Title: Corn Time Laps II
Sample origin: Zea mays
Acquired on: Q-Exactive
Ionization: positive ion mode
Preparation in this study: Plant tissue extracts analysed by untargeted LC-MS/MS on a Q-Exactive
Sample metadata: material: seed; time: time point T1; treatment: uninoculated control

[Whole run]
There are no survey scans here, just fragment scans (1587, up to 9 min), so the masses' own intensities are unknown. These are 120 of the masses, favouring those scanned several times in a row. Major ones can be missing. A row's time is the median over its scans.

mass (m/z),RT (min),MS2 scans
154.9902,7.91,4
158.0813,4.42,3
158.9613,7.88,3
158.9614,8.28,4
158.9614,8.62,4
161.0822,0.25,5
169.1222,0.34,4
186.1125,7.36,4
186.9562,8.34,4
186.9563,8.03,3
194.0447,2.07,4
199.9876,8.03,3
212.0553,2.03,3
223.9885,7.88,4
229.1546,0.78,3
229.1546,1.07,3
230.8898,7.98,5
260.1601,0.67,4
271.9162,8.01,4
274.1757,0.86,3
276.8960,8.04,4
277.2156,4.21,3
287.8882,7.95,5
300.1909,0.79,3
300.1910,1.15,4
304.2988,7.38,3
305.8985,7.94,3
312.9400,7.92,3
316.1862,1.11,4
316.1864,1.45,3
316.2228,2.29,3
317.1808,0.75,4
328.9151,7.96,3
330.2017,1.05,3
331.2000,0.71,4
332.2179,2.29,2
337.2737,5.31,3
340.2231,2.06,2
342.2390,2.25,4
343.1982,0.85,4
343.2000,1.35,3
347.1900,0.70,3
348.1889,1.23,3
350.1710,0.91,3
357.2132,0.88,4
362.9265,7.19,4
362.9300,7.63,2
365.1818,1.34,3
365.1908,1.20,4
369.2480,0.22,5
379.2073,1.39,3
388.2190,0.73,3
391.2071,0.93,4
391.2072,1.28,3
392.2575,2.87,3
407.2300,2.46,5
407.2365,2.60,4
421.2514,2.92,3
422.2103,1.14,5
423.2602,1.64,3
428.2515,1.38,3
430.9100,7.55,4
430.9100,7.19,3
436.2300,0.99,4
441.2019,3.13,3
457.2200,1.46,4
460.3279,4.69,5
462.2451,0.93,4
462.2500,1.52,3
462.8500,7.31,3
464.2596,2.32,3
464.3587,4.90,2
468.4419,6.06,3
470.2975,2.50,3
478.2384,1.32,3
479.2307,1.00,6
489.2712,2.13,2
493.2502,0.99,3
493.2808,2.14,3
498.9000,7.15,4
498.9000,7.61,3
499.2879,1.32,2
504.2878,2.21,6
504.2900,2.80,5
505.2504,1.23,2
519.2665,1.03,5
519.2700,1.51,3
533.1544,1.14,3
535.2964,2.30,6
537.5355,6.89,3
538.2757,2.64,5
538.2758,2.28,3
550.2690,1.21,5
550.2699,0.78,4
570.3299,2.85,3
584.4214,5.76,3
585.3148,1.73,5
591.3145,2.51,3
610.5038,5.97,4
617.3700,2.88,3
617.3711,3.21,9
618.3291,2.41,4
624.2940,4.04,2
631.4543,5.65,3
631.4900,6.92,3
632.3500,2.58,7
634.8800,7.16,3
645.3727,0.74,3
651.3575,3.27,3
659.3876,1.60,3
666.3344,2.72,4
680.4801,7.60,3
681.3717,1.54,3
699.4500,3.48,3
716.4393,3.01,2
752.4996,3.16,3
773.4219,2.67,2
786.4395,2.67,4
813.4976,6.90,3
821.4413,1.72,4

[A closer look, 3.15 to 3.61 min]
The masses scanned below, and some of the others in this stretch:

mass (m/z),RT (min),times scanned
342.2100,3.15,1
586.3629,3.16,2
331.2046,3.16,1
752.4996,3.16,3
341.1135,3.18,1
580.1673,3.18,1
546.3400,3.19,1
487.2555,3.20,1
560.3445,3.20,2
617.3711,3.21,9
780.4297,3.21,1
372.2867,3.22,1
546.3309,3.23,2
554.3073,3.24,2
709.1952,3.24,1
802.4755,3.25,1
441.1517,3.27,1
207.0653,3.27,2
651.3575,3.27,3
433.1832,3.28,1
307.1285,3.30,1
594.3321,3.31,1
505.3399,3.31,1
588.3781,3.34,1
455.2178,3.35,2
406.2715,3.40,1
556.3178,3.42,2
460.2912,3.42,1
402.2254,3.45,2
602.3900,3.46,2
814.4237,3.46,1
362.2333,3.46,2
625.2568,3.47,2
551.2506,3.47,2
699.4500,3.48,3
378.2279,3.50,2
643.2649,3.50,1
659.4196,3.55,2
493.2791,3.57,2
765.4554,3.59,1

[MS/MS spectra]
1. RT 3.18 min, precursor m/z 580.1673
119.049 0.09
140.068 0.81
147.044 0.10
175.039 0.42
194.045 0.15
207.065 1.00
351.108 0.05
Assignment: Likely formula C26H29NO14 ([M+H]+, ion C26H30NO14+). (p = 0.74).
Annotated peaks: 351.108 = C17H19O8+; 207.065 = C11H11O4+; 194.045 = C9H8NO4+; 175.039 = C10H7O3+; 147.044 = C9H7O2+; 119.049 = C8H7O+

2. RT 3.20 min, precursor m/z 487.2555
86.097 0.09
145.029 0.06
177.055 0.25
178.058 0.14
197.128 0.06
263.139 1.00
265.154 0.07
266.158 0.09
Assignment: Likely formula C25H34N4O6 ([M+H]+, ion C25H35N4O6+). (p = 0.79).
Annotated peaks: 265.154 = C14H21N2O3+; 263.139 = C14H19N2O3+; 197.128 = C10H17N2O2+; 177.055 = C10H9O3+; 145.029 = C9H5O2+; 86.097 = C5H12N+

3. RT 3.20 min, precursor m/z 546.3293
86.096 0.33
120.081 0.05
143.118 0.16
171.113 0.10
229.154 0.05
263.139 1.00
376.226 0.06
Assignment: Likely formula C28H43N5O6 ([M+H]+, ion C28H44N5O6+). (p = 0.86).
Annotated peaks: 376.226 = C25H30NO2+; 263.139 = C14H19N2O3+; 229.154 = C11H21N2O3+; 171.113 = C8H15N2O2+; 143.118 = C7H15N2O+; 120.081 = C8H10N+; 86.096 = C5H12N+

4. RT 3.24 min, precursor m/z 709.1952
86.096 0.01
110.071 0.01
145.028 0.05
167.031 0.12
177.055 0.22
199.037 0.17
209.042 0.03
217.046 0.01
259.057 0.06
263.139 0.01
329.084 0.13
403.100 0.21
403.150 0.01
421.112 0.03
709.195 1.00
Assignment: Likely formula C30H38O18 ([M+Na]+, ion C30H38NaO18+). (p = 0.98).
Annotated peaks: 709.195 = precursor; 403.150 = C23H24NaO5+; 329.084 = C12H18NaO9+; 259.057 = C12H12NaO5+; 217.046 = C10H10NaO4+; 209.042 = C8H10NaO5+; 199.037 = C10H8NaO3+; 177.055 = C10H9O3+; 167.031 = C6H8NaO4+; 145.028 = C9H5O2+
Structure candidates for C30H38O18 [M+Na]+, most likely first: 19% COc1cc(C=CC(=O)OC2C(O)C(CO)OC2(COC(C)=O)OC2OC(COC(C)=O)C(O)C(OC(C)=O)C2OC(C)=O)ccc1O; 17% COc1cc(C=CC(=O)OCC2OC(COC(C)=O)(OC3OC(COC(C)=O)C(OC(C)=O)C(O)C3OC(C)=O)C(O)C2O)ccc1O; 64% something else

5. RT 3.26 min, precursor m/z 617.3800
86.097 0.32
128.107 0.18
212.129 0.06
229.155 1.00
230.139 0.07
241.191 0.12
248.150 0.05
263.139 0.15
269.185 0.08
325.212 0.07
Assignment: By mass alone: 86.097 C5H12N+. Often a marker: 86.097 (leucine or isoleucine immonium); isomers are possible. Tentative formulas, best first: C34H53N2O8+ 0.18.

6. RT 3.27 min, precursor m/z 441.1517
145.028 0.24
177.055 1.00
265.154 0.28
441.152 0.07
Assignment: [M+Na]+ of C22H26O8; best candidate, uncertain: syringaresinol, COc1cc(C2OCC3C(c4cc(OC)c(O)c(OC)c4)OCC23)cc(OC)c1O. This ion alone may not settle the call. (p = 0.62).
Annotated peaks: 441.152 = precursor; 177.055 = C10H9O3+; 145.028 = C9H5O2+

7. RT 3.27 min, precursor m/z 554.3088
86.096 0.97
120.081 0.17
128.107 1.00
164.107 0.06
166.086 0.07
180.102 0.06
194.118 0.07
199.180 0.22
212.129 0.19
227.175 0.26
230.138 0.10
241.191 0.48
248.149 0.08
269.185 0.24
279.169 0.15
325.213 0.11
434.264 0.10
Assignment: Ion formula probably C27H44N3O9+. This scan alone may not settle the call. (p = 0.65).
Annotated peaks: 434.264 = C23H36N3O5+; 325.213 = C17H29N2O4+; 279.169 = C15H23N2O3+; 269.185 = C14H25N2O3+; 248.149 = C11H22NO5+; 241.191 = C13H25N2O2+; 230.138 = C11H20NO4+; 227.175 = C12H23N2O2+; 212.129 = C11H18NO3+; 199.180 = C11H23N2O+; 194.118 = C11H16NO2+; 180.102 = C10H14NO2+; 166.086 = C9H12NO2+; 164.107 = C10H14NO+; 128.107 = C7H14NO+; 120.081 = C8H10N+; 86.096 = C5H12N+

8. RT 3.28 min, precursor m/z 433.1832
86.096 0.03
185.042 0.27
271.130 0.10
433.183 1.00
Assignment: Losses from the precursor: C6H10O5 to 271.130. By mass alone: 86.096 C5H12N+.

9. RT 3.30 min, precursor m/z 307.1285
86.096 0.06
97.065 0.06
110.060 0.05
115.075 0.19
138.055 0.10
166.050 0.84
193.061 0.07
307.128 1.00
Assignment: Ion formula probably C15H19N2O5+. This ion alone may not settle the call. (p = 0.69).
Annotated peaks: 307.128 = precursor; 193.061 = C9H9N2O3+; 166.050 = C8H8NO3+; 138.055 = C7H8NO2+; 115.075 = C6H11O2+; 110.060 = C6H8NO+; 97.065 = C6H9O+; 86.096 = C5H12N+

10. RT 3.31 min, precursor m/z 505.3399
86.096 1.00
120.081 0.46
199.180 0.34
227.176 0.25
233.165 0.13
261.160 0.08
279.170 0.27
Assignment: [M+H]+ of C27H44N4O5; a weak lead is CC(C)CC(N)C(=O)NC(CC(C)C)C(=O)NC(CC(C)C)C(=O)NC(Cc1ccccc1)C(=O)O or something close to it. (p = 0.52). Likely class: Polypeptides.
Annotated peaks: 279.170 = C15H23N2O3+; 261.160 = C15H21N2O2+; 233.165 = C14H21N2O+; 227.176 = C12H23N2O2+; 199.180 = C11H23N2O+; 120.081 = C8H10N+; 86.096 = C5H12N+
Structure candidates for C27H44N4O5 [M+H]+, most likely first: 16% CC(C)CC(N)C(=O)NC(CC(C)C)C(=O)NC(CC(C)C)C(=O)NC(Cc1ccccc1)C(=O)O; 6% CCC(C)C(N)C(=O)NC(C(=O)NC(C(=O)NC(Cc1ccccc1)C(=O)O)C(C)CC)C(C)CC; 78% something else

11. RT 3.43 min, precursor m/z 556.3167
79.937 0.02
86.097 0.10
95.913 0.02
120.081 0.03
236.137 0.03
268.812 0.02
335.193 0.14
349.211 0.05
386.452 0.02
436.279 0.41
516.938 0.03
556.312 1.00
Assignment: By mass alone: 120.081 C8H10N+, 86.097 C5H12N+. Often a marker: 86.097 (leucine or isoleucine immonium); isomers are possible.

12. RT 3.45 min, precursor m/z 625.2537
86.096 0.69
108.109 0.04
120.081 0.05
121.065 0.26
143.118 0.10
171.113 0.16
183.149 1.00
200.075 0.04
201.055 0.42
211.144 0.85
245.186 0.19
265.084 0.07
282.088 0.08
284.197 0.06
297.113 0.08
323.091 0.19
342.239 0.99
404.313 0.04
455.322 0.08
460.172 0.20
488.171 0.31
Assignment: Ion formula probably C36H37N2O8+. (p = 0.51).
Annotated peaks: 488.171 = C28H26NO7+; 460.172 = C34H22NO+; 323.091 = C19H15O5+; 297.113 = C18H17O4+; 265.084 = C17H13O3+; 245.186 = C12H25N2O3+; 211.144 = C11H19N2O2+; 201.055 = C12H9O3+; 183.149 = C10H19N2O+; 171.113 = C8H15N2O2+; 143.118 = C7H15N2O+; 121.065 = C8H9O+; 120.081 = C8H10N+; 86.096 = C5H12N+
Structure candidates for C36H36N2O8 [M+H]+, most likely first: 21% Grossamide or its isomer, COc1cc(C2Oc3c(OC)cc(C=CC(=O)NCCc4ccc(O)cc4)cc3C2C(=O)NCCc2ccc(O)cc2)ccc1O; 6% Cannabisin D, COc1cc(C2c3cc(O)c(OC)cc3C=C(C(=O)NCCc3ccc(O)cc3)C2C(=O)NCCc2ccc(O)cc2)ccc1O; 5% COc1cc(C=C(C(=O)NCCc2ccc(O)cc2)C(=Cc2ccc(O)c(OC)c2)C(=O)NCCc2ccc(O)cc2)ccc1O; 68% something else

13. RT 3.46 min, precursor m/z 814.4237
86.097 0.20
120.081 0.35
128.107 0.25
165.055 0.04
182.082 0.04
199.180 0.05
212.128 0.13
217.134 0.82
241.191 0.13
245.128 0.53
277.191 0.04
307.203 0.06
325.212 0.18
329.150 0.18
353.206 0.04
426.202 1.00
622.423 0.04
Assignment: By mass alone: 120.081 C8H10N+, 86.097 C5H12N+. Often a marker: 120.081 (phenylalanine immonium), 86.097 (leucine or isoleucine immonium); isomers are possible.

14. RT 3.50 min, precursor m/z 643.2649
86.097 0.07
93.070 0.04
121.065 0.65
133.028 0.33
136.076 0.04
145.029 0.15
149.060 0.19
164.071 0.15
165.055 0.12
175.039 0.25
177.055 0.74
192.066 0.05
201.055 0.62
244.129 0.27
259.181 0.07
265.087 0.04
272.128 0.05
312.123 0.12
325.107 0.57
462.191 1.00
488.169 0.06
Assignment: [M+H]+ of C36H38N2O9; best candidate, uncertain: Cannabisin E, COc1cc(C(O)C(Oc2ccc(C=CC(=O)NCCc3ccc(O)cc3)cc2OC)C(=O)NCCc2ccc(O)cc2)ccc1O. (p = 0.59).
Annotated peaks: 488.169 = C28H26NO7+; 462.191 = C27H28NO6+; 325.107 = C19H17O5+; 312.123 = C18H18NO4+; 272.128 = C16H18NO3+; 265.087 = C17H13O3+; 259.181 = C16H23N2O+; 201.055 = C12H9O3+; 192.066 = C10H10NO3+; 177.055 = C10H9O3+; 175.039 = C10H7O3+; 165.055 = C9H9O3+; 164.071 = C9H10NO2+; 149.060 = C9H9O2+; 145.029 = C9H5O2+; 136.076 = C8H10NO+; 133.028 = C8H5O2+; 121.065 = C8H9O+; 93.070 = C7H9+; 86.097 = C5H12N+
Structure candidates for C36H38N2O9 [M+H]+, most likely first: 59% Cannabisin E, COc1cc(C(O)C(Oc2ccc(C=CC(=O)NCCc3ccc(O)cc3)cc2OC)C(=O)NCCc2ccc(O)cc2)ccc1O; 11% COc1cc(C=CC(=O)NCCc2ccc(O)cc2)cc(OC(C(=O)NCCc2ccc(O)cc2)C(O)c2ccc(O)c(OC)c2)c1; 30% something else

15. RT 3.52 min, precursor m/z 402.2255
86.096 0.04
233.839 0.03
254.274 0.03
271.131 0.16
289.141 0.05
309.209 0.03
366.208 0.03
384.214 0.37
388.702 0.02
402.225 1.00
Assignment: Ion formula probably C21H33NNaO5+. (p = 0.69).
Annotated peaks: 402.225 = precursor; 384.214 = C21H31NNaO4+ loss of H2O; 289.141 = C15H22NaO4+; 271.131 = C15H20NaO3+; 86.096 = C5H12N+

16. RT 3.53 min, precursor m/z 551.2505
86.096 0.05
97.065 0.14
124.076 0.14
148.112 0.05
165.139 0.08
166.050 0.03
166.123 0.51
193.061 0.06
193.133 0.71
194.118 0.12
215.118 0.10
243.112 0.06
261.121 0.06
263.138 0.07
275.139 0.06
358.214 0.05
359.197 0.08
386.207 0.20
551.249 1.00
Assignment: Ion formula probably C29H35N4O7+. (p = 0.51).
Annotated peaks: 551.249 = precursor; 386.207 = C21H28N3O4+; 359.197 = C20H27N2O4+; 275.139 = C15H19N2O3+; 263.138 = C14H19N2O3+; 243.112 = C14H15N2O2+; 215.118 = C13H15N2O+; 194.118 = C11H16NO2+; 193.133 = C11H17N2O+; 193.061 = C9H9N2O3+; 166.123 = C10H16NO+; 166.050 = C8H8NO3+; 165.139 = C10H17N2+; 148.112 = C10H14N+; 124.076 = C7H10NO+; 97.065 = C6H9O+; 86.096 = C5H12N+

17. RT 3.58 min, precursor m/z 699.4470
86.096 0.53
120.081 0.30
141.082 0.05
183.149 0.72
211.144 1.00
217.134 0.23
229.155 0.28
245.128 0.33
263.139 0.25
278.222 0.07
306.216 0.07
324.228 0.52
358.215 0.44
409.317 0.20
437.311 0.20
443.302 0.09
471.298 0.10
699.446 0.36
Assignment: By mass alone: 120.081 C8H10N+, 86.096 C5H12N+. Often a marker: 120.081 (phenylalanine immonium), 86.096 (leucine or isoleucine immonium); isomers are possible.

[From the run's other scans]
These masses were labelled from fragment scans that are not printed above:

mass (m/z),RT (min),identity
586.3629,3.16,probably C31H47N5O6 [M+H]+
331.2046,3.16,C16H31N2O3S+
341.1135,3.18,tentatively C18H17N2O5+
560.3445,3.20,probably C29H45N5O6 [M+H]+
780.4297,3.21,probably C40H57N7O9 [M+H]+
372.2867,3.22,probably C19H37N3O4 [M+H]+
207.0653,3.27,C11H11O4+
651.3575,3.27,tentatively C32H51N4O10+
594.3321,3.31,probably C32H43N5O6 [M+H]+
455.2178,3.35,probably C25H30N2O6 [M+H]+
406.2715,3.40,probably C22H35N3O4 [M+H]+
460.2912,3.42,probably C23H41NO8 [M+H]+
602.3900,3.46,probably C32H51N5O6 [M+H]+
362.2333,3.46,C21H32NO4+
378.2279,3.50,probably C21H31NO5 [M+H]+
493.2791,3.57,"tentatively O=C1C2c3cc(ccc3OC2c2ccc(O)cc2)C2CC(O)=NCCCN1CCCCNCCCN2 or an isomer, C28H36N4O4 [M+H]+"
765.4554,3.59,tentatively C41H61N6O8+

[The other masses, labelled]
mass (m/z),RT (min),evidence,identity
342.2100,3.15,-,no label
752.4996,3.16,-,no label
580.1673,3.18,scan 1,probably C26H29NO14 [M+H]+
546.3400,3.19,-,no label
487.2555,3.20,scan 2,probably C25H34N4O6 [M+H]+
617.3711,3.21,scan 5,no label
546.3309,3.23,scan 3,probably C28H43N5O6 [M+H]+
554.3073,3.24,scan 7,tentatively C27H44N3O9+
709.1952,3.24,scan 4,probably C30H38O18 [M+Na]+
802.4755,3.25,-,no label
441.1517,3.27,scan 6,"tentatively syringaresinol, C22H26O8 [M+Na]+"
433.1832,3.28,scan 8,no label
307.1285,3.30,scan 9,tentatively C15H19N2O5+
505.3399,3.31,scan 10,"tentatively CC(C)CC(N)C(=O)NC(CC(C)C)C(=O)NC(CC(C)C)C(=O)NC(Cc1ccccc1)C(=O)O or an isomer, C27H44N4O5 [M+H]+"
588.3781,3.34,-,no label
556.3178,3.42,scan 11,no label
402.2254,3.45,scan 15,tentatively C21H33NNaO5+
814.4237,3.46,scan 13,no label
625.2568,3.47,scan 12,tentatively C36H37N2O8+
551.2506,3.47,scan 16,tentatively C29H35N4O7+
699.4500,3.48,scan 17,no label
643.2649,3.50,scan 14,"tentatively Cannabisin E, C36H38N2O9 [M+H]+"
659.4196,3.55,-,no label